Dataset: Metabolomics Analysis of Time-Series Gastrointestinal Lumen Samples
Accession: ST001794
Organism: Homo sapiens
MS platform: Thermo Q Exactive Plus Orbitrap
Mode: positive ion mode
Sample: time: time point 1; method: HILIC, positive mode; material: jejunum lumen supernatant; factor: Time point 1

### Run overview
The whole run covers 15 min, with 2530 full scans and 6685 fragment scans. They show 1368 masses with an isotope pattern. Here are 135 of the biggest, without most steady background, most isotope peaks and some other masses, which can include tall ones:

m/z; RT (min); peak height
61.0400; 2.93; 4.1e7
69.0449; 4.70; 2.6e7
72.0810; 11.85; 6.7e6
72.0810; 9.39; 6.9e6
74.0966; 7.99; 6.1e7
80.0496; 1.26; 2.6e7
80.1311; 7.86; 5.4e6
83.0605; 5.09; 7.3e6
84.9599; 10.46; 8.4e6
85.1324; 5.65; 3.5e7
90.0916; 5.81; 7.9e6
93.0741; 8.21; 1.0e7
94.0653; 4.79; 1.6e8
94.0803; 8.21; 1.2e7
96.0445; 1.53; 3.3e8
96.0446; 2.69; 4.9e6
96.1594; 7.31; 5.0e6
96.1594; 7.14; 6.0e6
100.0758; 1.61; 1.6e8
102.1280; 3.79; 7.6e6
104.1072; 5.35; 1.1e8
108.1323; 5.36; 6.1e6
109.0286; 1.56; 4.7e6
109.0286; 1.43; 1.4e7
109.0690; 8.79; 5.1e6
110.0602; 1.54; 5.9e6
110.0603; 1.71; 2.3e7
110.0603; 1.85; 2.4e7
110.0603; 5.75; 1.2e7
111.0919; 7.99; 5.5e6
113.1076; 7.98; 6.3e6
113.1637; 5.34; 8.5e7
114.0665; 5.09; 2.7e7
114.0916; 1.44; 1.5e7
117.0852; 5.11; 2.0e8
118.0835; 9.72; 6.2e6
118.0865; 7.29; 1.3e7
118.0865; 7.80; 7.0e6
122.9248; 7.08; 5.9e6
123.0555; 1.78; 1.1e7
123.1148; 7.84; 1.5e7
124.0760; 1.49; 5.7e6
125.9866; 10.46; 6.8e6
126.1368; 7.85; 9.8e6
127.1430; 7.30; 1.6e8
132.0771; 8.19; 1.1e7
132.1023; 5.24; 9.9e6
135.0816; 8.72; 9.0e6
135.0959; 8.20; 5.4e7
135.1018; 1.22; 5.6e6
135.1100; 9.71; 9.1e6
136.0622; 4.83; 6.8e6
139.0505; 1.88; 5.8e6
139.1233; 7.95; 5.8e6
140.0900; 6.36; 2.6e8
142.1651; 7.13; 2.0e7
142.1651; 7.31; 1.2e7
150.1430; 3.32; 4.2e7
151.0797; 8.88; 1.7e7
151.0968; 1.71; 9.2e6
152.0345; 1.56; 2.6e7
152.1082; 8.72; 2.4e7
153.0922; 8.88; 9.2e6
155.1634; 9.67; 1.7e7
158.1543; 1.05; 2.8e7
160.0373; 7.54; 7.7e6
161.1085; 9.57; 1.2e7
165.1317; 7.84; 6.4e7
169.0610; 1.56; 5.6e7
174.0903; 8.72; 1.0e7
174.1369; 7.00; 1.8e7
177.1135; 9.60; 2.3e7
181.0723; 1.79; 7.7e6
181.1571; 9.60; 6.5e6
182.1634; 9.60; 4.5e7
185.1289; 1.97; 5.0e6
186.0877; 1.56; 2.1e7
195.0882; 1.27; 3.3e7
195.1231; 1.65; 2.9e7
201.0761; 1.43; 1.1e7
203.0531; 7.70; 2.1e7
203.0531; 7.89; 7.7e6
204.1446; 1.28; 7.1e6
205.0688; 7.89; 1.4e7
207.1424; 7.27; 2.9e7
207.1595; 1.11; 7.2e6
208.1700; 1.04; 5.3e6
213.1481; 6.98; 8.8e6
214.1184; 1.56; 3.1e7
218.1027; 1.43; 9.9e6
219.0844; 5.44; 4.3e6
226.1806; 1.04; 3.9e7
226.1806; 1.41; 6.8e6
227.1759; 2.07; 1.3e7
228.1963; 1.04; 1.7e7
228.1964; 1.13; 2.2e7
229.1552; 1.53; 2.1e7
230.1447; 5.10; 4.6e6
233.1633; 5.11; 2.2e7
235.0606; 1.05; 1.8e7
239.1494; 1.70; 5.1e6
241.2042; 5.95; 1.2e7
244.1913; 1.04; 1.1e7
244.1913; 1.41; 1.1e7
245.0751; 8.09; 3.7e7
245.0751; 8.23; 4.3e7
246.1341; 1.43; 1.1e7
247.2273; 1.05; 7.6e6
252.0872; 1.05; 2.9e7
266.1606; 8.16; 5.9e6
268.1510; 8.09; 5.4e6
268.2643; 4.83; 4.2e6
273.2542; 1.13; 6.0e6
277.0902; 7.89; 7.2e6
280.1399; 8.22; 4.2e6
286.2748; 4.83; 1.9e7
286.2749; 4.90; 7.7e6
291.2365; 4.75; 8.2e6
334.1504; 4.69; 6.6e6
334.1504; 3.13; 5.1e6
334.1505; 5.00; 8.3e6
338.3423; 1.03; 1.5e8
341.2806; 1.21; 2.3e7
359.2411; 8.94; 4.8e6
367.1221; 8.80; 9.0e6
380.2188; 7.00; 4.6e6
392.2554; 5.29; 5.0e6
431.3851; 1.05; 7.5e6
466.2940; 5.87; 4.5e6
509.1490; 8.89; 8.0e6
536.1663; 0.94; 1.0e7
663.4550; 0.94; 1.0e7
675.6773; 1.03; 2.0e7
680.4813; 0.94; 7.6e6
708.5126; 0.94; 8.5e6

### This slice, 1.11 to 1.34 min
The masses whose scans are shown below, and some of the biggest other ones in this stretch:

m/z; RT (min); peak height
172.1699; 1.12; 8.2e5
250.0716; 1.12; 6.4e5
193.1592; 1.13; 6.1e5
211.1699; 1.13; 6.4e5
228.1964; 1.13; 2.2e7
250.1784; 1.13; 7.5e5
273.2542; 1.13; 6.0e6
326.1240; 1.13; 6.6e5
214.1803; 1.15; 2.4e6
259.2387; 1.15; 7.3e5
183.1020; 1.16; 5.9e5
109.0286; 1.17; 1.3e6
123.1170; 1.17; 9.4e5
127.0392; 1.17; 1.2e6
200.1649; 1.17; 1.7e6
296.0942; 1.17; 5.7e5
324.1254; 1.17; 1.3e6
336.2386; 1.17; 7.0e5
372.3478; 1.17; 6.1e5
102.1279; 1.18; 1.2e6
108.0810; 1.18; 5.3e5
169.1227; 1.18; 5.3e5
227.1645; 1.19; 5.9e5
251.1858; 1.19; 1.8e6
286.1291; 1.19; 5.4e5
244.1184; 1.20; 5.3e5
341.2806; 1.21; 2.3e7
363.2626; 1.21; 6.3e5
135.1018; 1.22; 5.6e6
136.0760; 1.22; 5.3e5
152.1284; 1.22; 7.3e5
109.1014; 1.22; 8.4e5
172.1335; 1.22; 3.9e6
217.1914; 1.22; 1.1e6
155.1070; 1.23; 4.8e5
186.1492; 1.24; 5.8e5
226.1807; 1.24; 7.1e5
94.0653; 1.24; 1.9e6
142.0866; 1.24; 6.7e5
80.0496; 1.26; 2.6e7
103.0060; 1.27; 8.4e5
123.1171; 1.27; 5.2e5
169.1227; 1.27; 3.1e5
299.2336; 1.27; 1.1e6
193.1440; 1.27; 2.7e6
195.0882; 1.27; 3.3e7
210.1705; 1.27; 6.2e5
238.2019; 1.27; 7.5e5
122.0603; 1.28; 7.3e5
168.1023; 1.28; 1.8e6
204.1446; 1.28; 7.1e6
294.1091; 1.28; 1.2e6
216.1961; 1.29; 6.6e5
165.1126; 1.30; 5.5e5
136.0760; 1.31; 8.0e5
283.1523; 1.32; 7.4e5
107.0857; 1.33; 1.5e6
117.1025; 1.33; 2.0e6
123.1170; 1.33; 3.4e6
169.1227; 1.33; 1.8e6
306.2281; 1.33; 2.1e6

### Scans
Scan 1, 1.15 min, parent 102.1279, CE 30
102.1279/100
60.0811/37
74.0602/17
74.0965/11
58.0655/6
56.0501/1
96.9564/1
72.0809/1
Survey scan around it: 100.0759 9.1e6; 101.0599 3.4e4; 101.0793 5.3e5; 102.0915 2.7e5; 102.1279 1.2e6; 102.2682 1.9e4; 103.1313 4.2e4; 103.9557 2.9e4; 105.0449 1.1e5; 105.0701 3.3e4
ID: Ion formula C6H16N+; adduct and structure open.
Peaks:
  102.1279: C6H16N+ precursor
  74.0965: C4H12N+ (loss of C2H4)
  60.0811: C3H10N+ (loss of C3H6)
  58.0655: C3H8N+ (loss of C3H8)

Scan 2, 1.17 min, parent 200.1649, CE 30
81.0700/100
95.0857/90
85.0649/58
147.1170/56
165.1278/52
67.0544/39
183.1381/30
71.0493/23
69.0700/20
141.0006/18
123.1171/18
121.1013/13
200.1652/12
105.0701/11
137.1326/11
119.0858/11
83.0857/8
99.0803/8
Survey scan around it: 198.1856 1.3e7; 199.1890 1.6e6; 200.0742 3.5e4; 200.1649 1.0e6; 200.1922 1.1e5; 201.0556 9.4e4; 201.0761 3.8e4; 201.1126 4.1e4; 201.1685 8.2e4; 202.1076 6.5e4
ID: Ion formula C11H22NO2+; adduct and structure open.
Peaks:
  200.1652: C11H22NO2+ precursor
  183.1381: C11H19O2+ (loss of NH3)
  165.1278: C11H17O+ (loss of H2O + NH3)
  147.1170: C11H15+ (loss of 2 H2O + NH3)
  137.1326: C10H17+ (loss of CH5NO2)
  123.1171: C9H15+ (loss of C2H7NO2)
  121.1013: C9H13+
  119.0858: C9H11+
  105.0701: C8H9+
  99.0803: C6H11O+
  95.0857: C7H11+
  85.0649: C5H9O+
  83.0857: C6H11+
  81.0700: C6H9+
  71.0493: C4H7O+
  69.0700: C5H9+
  67.0544: C5H7+

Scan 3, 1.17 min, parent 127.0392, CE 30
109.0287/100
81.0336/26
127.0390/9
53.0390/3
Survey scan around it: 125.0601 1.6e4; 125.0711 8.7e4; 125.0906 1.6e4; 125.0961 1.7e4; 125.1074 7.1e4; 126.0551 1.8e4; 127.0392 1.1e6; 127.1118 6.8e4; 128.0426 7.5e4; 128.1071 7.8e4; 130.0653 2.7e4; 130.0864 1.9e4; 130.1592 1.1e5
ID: Ion formula C6H7O3+; adduct and structure open.
Peaks:
  127.0390: C6H7O3+ precursor
  109.0287: C6H5O2+ (loss of H2O)
  81.0336: C5H5O+ (loss of CH2O2)

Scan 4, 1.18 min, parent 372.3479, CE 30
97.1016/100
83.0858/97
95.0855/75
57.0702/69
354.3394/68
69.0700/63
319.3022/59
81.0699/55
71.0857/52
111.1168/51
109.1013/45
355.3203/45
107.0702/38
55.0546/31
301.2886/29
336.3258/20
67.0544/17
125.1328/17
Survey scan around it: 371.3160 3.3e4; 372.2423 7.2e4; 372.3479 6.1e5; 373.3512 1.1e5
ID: Ion formula C22H46NO3+; adduct and structure open.
Peaks:
  355.3203: C22H43O3+ (loss of NH3)
  336.3258: C22H42NO+ (loss of 2 H2O)
  125.1328: C9H17+
  111.1168: C8H15+
  109.1013: C8H13+
  107.0702: C4H11O3+
  97.1016: C7H13+
  95.0855: C7H11+
  83.0858: C6H11+
  81.0699: C6H9+
  71.0857: C5H11+
  69.0700: C5H9+
  67.0544: C5H7+
  57.0702: C4H9+
  55.0546: C4H7+

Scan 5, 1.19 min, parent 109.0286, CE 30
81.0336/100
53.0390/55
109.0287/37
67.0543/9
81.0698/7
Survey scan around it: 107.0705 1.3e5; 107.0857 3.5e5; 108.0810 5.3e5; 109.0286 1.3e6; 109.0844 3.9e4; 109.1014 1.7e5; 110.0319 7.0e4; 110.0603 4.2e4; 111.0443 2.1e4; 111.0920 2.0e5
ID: Ion formula C6H5O2+; adduct and structure open.
Ranked candidates:
  1,4-benzoquinone, O=C1C=CC(=O)C=C1 as [M+H]+ (27%)
  5-Hydroxymethyl-2-furancarboxaldehyde, O=Cc1ccc(CO)o1 as [M+H-H2O]+ (10%)
  1,2-Benzoquinone, O=C1C=CC=CC1=O as [M+H]+ (6%)
  other (57%)
Peaks:
  109.0287: C6H5O2+ precursor
  81.0336: C5H5O+ (loss of CO)
  53.0390: C4H5+ (loss of C2O2)

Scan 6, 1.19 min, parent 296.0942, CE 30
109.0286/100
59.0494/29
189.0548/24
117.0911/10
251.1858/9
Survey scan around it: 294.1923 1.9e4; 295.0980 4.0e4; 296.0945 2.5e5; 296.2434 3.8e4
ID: By mass alone: 117.0911 C6H13O2+, 109.0286 C6H5O2+, 59.0494 C3H7O+. Formula: undetermined. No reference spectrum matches.

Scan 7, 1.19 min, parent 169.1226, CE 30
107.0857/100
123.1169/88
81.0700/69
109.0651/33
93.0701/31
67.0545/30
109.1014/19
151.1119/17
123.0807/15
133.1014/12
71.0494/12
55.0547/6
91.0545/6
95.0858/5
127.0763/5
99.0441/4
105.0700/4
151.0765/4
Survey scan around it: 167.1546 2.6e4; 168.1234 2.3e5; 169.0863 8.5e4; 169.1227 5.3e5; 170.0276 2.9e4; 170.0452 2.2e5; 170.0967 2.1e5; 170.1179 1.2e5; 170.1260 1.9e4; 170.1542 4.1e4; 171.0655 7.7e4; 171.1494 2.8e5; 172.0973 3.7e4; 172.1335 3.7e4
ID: Ion formula C10H17O2+; adduct and structure open.
Peaks:
  151.1119: C10H15O+ (loss of H2O)
  133.1014: C10H13+ (loss of 2 H2O)
  127.0763: C7H11O2+ (loss of C3H6)
  123.1169: C9H15+ (loss of CH2O2)
  123.0807: C8H11O+ (loss of C2H6O)
  109.1014: C8H13+ (loss of C2H4O2)
  109.0651: C7H9O+ (loss of C3H8O)
  107.0857: C8H11+ (loss of C2H6O2)
  105.0700: C8H9+
  99.0441: C5H7O2+ (loss of C5H10)
  95.0858: C7H11+ (loss of C3H6O2)
  93.0701: C7H9+ (loss of C3H8O2)
  91.0545: C7H7+
  81.0700: C6H9+ (loss of C4H8O2)
  71.0494: C4H7O+ (loss of C6H10O)
  67.0545: C5H7+
  55.0547: C4H7+

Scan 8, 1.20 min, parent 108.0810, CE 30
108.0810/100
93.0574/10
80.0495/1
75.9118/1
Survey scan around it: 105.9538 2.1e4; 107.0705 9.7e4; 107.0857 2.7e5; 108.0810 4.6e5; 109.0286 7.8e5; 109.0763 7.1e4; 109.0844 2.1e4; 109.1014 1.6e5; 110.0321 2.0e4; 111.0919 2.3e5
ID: Ion C7H10N+, likely [M+H]+ of C7H9N; structure open.
Ranked candidates for C7H9N [M+H]+:
  3-ethylpyridine, CCc1cccnc1 (20%)
  N-Methylaniline, CNc1ccccc1 (6%)
  4-Methylaniline, Cc1ccc(N)cc1 (5%)
  other (69%)
Peaks:
  108.0810: C7H10N+ precursor
  93.0574: C6H7N+•
  80.0495: C5H6N+ (loss of C2H4)

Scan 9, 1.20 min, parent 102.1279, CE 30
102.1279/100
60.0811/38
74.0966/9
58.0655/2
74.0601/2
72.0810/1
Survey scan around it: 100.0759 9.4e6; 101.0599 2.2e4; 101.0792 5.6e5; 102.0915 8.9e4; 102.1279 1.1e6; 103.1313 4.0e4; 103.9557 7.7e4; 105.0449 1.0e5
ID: Ion formula C6H16N+; adduct and structure open.
Peaks:
  102.1279: C6H16N+ precursor
  74.0966: C4H12N+ (loss of C2H4)
  60.0811: C3H10N+ (loss of C3H6)
  58.0655: C3H8N+ (loss of C3H8)

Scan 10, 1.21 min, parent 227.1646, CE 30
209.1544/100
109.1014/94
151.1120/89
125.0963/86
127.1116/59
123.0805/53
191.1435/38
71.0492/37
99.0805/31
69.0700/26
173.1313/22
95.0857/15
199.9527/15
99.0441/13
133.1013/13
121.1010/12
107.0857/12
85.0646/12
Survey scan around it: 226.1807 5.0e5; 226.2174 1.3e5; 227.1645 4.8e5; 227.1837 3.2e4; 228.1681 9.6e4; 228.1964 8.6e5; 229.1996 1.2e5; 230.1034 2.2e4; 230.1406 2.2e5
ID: Ion C13H23O3+, likely [M+H]+ of C13H22O3; structure open.
Ranked candidates for C13H22O3 [M+H]+:
  6,6-dimethyl-2,5,10-undecanetrione, CC(=O)CCCC(C)(C)C(=O)CCC(C)=O (19%)
  other (81%)
Peaks:
  209.1544: C13H21O2+ (loss of H2O)
  191.1435: C13H19O+ (loss of 2 H2O)
  151.1120: C10H15O+ (loss of C3H8O2)
  133.1013: C10H13+
  127.1116: C8H15O+
  125.0963: C8H13O+
  123.0805: C8H11O+
  121.1010: C9H13+
  109.1014: C8H13+
  107.0857: C8H11+
  99.0805: C6H11O+
  99.0441: C5H7O2+
  95.0857: C7H11+
  85.0646: C5H9O+
  71.0492: C4H7O+
  69.0700: C5H9+

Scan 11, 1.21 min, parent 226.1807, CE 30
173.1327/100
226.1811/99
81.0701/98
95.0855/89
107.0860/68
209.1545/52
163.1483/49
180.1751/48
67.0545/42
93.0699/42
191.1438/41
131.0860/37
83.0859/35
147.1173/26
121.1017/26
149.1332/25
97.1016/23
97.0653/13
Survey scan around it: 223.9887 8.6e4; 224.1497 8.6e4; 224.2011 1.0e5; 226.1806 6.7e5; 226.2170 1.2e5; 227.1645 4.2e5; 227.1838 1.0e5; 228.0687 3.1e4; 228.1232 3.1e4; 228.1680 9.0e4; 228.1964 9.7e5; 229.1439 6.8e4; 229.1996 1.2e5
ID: Ion formula C13H24NO2+; adduct and structure open.
Peaks:
  226.1811: C13H24NO2+ precursor
  209.1545: C13H21O2+ (loss of NH3)
  191.1438: C13H19O+ (loss of H2O + NH3)
  180.1751: C12H22N+ (loss of CH2O2)
  173.1327: C13H17+ (loss of 2 H2O + NH3)
  163.1483: C12H19+ (loss of CH5NO2)
  149.1332: C11H17+ (loss of C2H7NO2)
  147.1173: C11H15+
  131.0860: C10H11+
  121.1017: C9H13+
  107.0860: C8H11+
  97.1016: C7H13+
  97.0653: C6H9O+
  95.0855: C7H11+
  93.0699: C7H9+
  83.0859: C6H11+
  81.0701: C6H9+
  67.0545: C5H7+

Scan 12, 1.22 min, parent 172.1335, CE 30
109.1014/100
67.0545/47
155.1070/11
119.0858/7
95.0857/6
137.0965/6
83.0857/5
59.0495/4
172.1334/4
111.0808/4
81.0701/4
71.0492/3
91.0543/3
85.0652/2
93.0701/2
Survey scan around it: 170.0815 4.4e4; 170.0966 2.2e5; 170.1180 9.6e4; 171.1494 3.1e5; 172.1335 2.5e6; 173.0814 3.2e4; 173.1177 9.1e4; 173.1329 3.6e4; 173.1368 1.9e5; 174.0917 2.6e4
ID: Ion formula C9H18NO2+; adduct and structure open.
Peaks:
  172.1334: C9H18NO2+ precursor
  155.1070: C9H15O2+ (loss of NH3)
  137.0965: C9H13O+ (loss of H2O + NH3)
  119.0858: C9H11+ (loss of 2 H2O + NH3)
  109.1014: C8H13+ (loss of CH5NO2)
  95.0857: C7H11+ (loss of C2H7NO2)
  83.0857: C6H11+ (loss of C3H7NO2)
  67.0545: C5H7+
  59.0495: C3H7O+

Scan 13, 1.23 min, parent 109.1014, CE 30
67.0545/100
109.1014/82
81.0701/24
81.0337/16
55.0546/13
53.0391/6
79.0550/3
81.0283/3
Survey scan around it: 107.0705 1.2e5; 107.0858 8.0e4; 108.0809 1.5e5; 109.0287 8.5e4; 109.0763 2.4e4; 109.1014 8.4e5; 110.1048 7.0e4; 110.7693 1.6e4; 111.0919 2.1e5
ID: Appears at about the same time as scan 12, which has this ion among its fragments, so it may be a piece broken off in the ion source. Without that clue: Ion formula C8H13+; adduct and structure open.
Peaks:
  109.1014: C8H13+ precursor
  81.0701: C6H9+ (loss of C2H4)
  67.0545: C5H7+ (loss of C3H6)
  55.0546: C4H7+ (loss of C4H6)
  53.0391: C4H5+ (loss of C4H8)

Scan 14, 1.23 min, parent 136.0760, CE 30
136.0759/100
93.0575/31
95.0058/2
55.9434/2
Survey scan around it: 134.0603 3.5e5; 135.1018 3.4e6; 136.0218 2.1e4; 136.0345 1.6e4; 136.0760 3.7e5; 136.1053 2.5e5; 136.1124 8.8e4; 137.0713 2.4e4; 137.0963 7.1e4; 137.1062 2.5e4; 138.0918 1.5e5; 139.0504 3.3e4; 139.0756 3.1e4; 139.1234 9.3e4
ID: Ion formula C8H10NO+; adduct and structure open.
Peaks:
  136.0759: C8H10NO+ precursor
  93.0575: C6H7N+•

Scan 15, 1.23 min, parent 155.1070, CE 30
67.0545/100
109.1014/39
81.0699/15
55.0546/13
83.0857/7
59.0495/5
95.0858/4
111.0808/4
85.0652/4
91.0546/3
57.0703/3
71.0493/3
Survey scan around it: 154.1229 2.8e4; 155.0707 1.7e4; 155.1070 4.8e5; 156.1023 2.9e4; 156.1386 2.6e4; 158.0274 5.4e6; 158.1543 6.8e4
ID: Comes out with scan 12, which has this ion among its fragments, so it may be a piece formed before the scan. From this scan alone: Ion C9H15O2+, likely [M+H]+ of C9H14O2; structure open.
Peaks:
  109.1014: C8H13+ (loss of CH2O2)
  95.0858: C7H11+ (loss of C2H4O2)
  83.0857: C6H11+ (loss of C3H4O2)
  81.0699: C6H9+ (loss of C3H6O2)
  67.0545: C5H7+ (loss of C4H8O2)
  59.0495: C3H7O+ (loss of C6H8O)
  55.0546: C4H7+

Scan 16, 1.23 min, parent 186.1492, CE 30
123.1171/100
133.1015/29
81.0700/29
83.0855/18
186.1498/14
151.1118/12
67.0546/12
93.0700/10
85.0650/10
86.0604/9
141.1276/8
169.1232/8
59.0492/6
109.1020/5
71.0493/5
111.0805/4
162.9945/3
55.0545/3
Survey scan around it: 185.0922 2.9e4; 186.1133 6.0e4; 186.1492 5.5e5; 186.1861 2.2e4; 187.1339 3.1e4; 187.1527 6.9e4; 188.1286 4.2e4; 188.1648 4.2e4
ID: Ion formula C10H20NO2+; adduct and structure open.
Peaks:
  186.1498: C10H20NO2+ precursor
  169.1232: C10H17O2+ (loss of NH3)
  151.1118: C10H15O+ (loss of H2O + NH3)
  141.1276: C9H17O+ (loss of CH3NO)
  133.1015: C10H13+ (loss of 2 H2O + NH3)
  123.1171: C9H15+ (loss of CH5NO2)
  109.1020: C8H13+ (loss of C2H7NO2)
  93.0700: C7H9+
  86.0604: C4H8NO+
  85.0650: C5H9O+
  83.0855: C6H11+
  81.0700: C6H9+
  71.0493: C4H7O+
  67.0546: C5H7+
  59.0492: C3H7O+

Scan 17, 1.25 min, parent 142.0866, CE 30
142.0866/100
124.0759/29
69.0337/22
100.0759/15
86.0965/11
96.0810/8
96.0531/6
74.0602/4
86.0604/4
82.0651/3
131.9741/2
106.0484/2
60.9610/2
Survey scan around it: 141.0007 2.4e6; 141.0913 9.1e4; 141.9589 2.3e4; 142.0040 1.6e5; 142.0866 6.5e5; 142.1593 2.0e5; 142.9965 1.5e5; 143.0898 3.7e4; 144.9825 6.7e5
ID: Ion formula C7H12NO2+; adduct and structure open.
Ranked candidates for C7H11NO2 [M+H]+:
  1-(2-oxopropyl)pyrrolidin-2-one, CC(=O)CN1CCCC1=O (33%)
  other (67%)
Peaks:
  142.0866: C7H12NO2+ precursor
  124.0759: C7H10NO+ (loss of H2O)
  100.0759: C5H10NO+ (loss of C2H2O)
  96.0810: C6H10N+ (loss of CH2O2)
  86.0965: C5H12N+ (loss of C2O2)
  86.0604: C4H8NO+ (loss of C3H4O)
  82.0651: C5H8N+ (loss of C2H4O2)
  74.0602: C3H8NO+ (loss of C4H4O)
  69.0337: C4H5O+ (loss of C3H7NO)

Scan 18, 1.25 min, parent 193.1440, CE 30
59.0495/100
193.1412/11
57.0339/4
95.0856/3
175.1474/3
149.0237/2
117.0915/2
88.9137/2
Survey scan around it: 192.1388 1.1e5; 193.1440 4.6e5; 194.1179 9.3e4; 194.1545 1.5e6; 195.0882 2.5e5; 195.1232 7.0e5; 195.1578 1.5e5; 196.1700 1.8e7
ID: Ion C9H21O4+, likely [M+H]+ of C9H20O4; structure open. Class: Organooxygen compounds.
Ranked candidates for C9H20O4 [M+H]+:
  2-[2-(2-hydroxypropoxy)propoxy]propan-1-ol, CC(O)COC(C)COC(C)CO (34%)
  3-[3-(3-hydroxypropoxy)propoxy]propan-1-ol, OCCCOCCCOCCCO (28%)
  1-[2-(2-hydroxypropoxy)propoxy]propan-2-ol, CC(O)COCC(C)OCC(C)O (5%)
  other (33%)
Peaks:
  59.0495: C3H7O+

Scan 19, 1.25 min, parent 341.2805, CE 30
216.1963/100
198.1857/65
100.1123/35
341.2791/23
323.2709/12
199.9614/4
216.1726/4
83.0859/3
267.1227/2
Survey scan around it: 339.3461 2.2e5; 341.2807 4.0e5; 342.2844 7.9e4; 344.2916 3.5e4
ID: CUDA (internal standard), C19H36N2O3, [M+H]+, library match (level 2). SMILES C(CCCCCCCCN=C(O)NC1CCCCC1)CCC(=O)O Branching and double-bond position are not determined by this spectrum.
Peaks:
  341.2791: C19H37N2O3+ precursor
  323.2709: C19H35N2O2+ (loss of H2O)
  216.1963: C12H26NO2+
  198.1857: C12H24NO+
  100.1123: C6H14N+
  83.0859: C6H11+

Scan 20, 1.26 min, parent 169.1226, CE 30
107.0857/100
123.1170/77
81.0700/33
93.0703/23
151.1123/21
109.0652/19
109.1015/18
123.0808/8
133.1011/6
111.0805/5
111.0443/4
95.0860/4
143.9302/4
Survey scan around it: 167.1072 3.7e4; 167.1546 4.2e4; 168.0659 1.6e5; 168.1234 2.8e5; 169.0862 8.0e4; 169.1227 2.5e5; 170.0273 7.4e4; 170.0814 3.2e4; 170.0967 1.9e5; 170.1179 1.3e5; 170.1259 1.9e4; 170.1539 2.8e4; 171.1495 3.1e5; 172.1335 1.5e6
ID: Ion formula C10H17O2+; adduct and structure open.
Peaks:
  151.1123: C10H15O+ (loss of H2O)
  133.1011: C10H13+ (loss of 2 H2O)
  123.1170: C9H15+ (loss of CH2O2)
  123.0808: C8H11O+ (loss of C2H6O)
  111.0805: C7H11O+ (loss of C3H6O)
  111.0443: C6H7O2+ (loss of C4H10)
  109.1015: C8H13+ (loss of C2H4O2)
  109.0652: C7H9O+ (loss of C3H8O)
  107.0857: C8H11+ (loss of C2H6O2)
  95.0860: C7H11+ (loss of C3H6O2)
  93.0703: C7H9+ (loss of C3H8O2)
  81.0700: C6H9+ (loss of C4H8O2)

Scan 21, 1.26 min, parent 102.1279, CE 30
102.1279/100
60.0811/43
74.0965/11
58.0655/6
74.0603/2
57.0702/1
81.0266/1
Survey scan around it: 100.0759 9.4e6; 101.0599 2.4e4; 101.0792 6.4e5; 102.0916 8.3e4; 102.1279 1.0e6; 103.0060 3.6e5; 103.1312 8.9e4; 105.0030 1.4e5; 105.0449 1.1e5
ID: Ion formula C6H16N+; adduct and structure open. Class: Organonitrogen compounds.
Peaks:
  102.1279: C6H16N+ precursor
  74.0965: C4H12N+ (loss of C2H4)
  60.0811: C3H10N+ (loss of C3H6)
  58.0655: C3H8N+ (loss of C3H8)

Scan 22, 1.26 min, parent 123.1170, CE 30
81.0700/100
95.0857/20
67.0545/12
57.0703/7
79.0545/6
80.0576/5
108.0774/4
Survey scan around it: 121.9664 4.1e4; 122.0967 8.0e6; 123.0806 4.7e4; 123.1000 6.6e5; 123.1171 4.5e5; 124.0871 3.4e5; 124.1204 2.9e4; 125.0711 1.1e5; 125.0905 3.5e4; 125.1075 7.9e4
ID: Elutes with scan 20, whose fragments include this mass, so it may be a piece broken off in the ion source. Without that clue: Ion formula C9H15+; adduct and structure open.
Peaks:
  95.0857: C7H11+ (loss of C2H4)
  81.0700: C6H9+ (loss of C3H6)
  79.0545: C6H7+ (loss of C3H8)
  67.0545: C5H7+ (loss of C4H8)
  57.0703: C4H9+ (loss of C5H6)

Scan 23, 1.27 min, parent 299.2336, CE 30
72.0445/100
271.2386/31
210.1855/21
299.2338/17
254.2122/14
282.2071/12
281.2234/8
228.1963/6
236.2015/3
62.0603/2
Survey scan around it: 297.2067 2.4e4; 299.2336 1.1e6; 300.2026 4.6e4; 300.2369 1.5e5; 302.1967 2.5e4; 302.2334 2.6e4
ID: Ion formula probably C16H31N2O3+.
Peaks:
  299.2338: C16H31N2O3+ precursor
  282.2071: C16H28NO3+ (loss of NH3)
  281.2234: C16H29N2O2+ (loss of H2O)
  271.2386: C15H31N2O2+ (loss of CO)
  254.2122: C15H28NO2+ (loss of CH3NO)
  228.1963: C13H26NO2+ (loss of C3H5NO)
  210.1855: C13H24NO+ (loss of C3H7NO2)
  72.0445: C3H6NO+

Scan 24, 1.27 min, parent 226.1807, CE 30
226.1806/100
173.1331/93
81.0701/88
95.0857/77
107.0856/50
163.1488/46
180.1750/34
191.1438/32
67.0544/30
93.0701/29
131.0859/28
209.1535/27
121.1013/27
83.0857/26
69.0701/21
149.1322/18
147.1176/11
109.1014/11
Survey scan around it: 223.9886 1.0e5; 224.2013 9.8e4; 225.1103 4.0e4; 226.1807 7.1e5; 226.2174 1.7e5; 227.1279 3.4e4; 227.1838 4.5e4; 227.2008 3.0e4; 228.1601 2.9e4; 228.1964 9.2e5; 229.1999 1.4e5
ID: Ion formula C13H24NO2+; adduct and structure open.
Peaks:
  226.1806: C13H24NO2+ precursor
  209.1535: C13H21O2+ (loss of NH3)
  191.1438: C13H19O+ (loss of H2O + NH3)
  180.1750: C12H22N+ (loss of CH2O2)
  173.1331: C13H17+ (loss of 2 H2O + NH3)
  163.1488: C12H19+ (loss of CH5NO2)
  149.1322: C11H17+ (loss of C2H7NO2)
  147.1176: C11H15+
  131.0859: C10H11+
  121.1013: C9H13+
  109.1014: C8H13+
  107.0856: C8H11+
  95.0857: C7H11+
  93.0701: C7H9+
  83.0857: C6H11+
  81.0701: C6H9+
  69.0701: C5H9+
  67.0544: C5H7+

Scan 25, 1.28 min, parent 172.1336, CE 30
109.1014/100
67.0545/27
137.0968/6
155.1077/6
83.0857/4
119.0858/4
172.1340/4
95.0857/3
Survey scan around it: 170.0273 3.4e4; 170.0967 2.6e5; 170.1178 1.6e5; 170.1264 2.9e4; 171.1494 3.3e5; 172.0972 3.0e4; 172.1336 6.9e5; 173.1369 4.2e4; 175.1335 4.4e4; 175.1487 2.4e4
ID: Elutes with scan 15, and together they fit one molecule, C9H14O2, as [M+H]+ there and [M+NH4]+ here. The ion is then C9H18NO2+.
Peaks:
  172.1340: C9H18NO2+ precursor
  155.1077: C9H15O2+ (loss of NH3)
  137.0968: C9H13O+ (loss of H2O + NH3)
  109.1014: C8H13+ (loss of CH5NO2)
  83.0857: C6H11+ (loss of C3H7NO2)
  67.0545: C5H7+

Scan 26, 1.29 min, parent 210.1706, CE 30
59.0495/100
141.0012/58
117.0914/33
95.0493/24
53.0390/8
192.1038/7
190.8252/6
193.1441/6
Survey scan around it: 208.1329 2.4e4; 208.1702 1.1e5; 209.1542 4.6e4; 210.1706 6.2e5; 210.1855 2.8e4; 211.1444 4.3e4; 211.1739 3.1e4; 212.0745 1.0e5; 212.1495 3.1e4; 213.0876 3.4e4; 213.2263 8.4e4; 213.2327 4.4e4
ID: Appears at about the same time as scan 18, and the two masses fit one molecule, C9H20O4, as [M+H]+ there and [M+NH4]+ here. The ion is then C9H24NO4+.
Peaks:
  193.1441: C9H21O4+ (loss of NH3)
  117.0914: C6H13O2+
  95.0493: C6H7O+
  59.0495: C3H7O+
  53.0390: C4H5+

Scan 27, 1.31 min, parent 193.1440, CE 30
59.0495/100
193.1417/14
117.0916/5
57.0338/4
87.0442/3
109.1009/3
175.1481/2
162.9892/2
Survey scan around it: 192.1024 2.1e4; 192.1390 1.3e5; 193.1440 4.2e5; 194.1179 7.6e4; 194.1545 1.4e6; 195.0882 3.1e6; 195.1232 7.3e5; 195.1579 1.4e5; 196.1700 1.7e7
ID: Ion C9H21O4+, likely [M+H]+ of C9H20O4; structure open.
Ranked candidates for C9H20O4 [M+H]+:
  2-[2-(2-hydroxypropoxy)propoxy]propan-1-ol, CC(O)COC(C)COC(C)CO (19%)
  1-[2-(2-hydroxypropoxy)propoxy]propan-2-ol, CC(O)COCC(C)OCC(C)O (10%)
  3-[3-(3-hydroxypropoxy)propoxy]propan-1-ol, OCCCOCCCOCCCO (7%)
  other (64%)
Peaks:
  193.1417: C9H21O4+ precursor
  117.0916: C6H13O2+ (loss of C3H8O2)
  59.0495: C3H7O+
  57.0338: C3H5O+

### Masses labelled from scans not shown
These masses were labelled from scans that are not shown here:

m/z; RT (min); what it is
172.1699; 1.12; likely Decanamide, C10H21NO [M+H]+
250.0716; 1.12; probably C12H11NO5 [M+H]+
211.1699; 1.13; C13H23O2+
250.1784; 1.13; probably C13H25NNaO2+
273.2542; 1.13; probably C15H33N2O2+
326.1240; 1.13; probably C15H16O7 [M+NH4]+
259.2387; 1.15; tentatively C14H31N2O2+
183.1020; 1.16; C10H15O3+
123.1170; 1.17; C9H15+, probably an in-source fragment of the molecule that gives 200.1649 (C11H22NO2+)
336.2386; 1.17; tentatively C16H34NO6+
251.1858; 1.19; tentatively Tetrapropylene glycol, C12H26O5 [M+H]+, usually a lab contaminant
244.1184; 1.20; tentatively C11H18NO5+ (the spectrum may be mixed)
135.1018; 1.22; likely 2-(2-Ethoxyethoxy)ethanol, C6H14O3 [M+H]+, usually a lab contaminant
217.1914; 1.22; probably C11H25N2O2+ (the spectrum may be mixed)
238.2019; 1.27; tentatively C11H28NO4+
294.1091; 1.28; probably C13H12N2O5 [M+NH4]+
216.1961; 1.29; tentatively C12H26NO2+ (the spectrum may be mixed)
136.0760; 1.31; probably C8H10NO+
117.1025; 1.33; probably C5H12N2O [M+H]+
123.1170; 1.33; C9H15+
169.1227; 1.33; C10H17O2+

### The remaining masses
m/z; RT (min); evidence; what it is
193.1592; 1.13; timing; probably [M+H-H2O]+ of the molecule that gives 211.1699 (C13H22O2)
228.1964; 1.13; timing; probably [M+NH4]+ of the molecule that gives 211.1699 (C13H22O2)
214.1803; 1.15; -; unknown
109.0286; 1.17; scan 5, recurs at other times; C6H5O2+ (perhaps background, or a peak's tail)
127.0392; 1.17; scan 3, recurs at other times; C6H7O3+ (perhaps background, or a peak's tail)
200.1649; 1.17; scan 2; C11H22NO2+
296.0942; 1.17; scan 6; unknown
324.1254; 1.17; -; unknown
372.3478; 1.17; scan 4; C22H46NO3+
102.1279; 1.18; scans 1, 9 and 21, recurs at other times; C6H16N+ (perhaps background, or a peak's tail)
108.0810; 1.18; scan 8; probably C7H9N [M+H]+
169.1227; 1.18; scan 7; C10H17O2+
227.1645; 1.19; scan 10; probably C13H22O3 [M+H]+
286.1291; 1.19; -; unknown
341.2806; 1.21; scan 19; putatively CUDA (internal standard) or an isomer, C19H36N2O3 [M+H]+, often an added standard
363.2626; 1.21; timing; probably [M+Na]+ of the molecule that gives 341.2806 (putatively CUDA (internal standard) or an isomer), often an added standard
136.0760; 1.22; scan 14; C8H10NO+
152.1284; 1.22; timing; probably [M+NH4]+ of the molecule that gives 135.1018 (likely 2-(2-Ethoxyethoxy)ethanol), usually a lab contaminant
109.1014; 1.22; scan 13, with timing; C8H13+, probably an in-source fragment of the molecule that gives 172.1335 (C9H14O2)
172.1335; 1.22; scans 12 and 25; probably C9H14O2 [M+NH4]+
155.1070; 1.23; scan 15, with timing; probably [M+H]+ of the molecule that gives 172.1335 (C9H14O2)
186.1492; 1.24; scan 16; C10H20NO2+, in a PEG-type series, so probably a contaminant
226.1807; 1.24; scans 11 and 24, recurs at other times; C13H24NO2+ (perhaps background, or a peak's tail)
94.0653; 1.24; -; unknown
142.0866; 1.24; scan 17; C7H12NO2+
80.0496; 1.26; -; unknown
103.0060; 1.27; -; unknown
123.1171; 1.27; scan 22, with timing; C9H15+, probably an in-source fragment of the molecule that gives 169.1227 (C10H17O2+)
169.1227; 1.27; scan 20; C10H17O2+
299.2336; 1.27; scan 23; tentatively C16H31N2O3+
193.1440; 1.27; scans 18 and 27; probably C9H20O4 [M+H]+
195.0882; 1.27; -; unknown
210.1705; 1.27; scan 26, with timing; probably [M+NH4]+ of the molecule that gives 193.1440 (C9H20O4)
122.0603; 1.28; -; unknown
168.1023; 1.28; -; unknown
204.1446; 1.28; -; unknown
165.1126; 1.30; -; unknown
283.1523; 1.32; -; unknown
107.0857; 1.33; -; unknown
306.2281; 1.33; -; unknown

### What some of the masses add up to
- At 1.13 min, 3 masses probably come from one molecule, C13H22O2: 211.1699 [M+H]+, 228.1964 [M+NH4]+ and 193.1592 [M+H-H2O]+.
- At 1.21 min, 2 masses probably come from one molecule, putatively CUDA (internal standard) or an isomer (C19H36N2O3), often an added standard: 341.2806 [M+H]+ and 363.2626 [M+Na]+.
- At 1.22 min, 2 masses probably come from one molecule, likely 2-(2-Ethoxyethoxy)ethanol (C6H14O3), usually a lab contaminant: 135.1018 [M+H]+ and 152.1284 [M+NH4]+.
- At 1.22 min, 3 masses probably come from one molecule, C9H14O2: 172.1335 [M+NH4]+, 155.1070 [M+H]+ and 109.1014 fragment.
- At 1.27 min, 2 masses probably come from one molecule, C9H20O4: 193.1440 [M+H]+ and 210.1705 [M+NH4]+.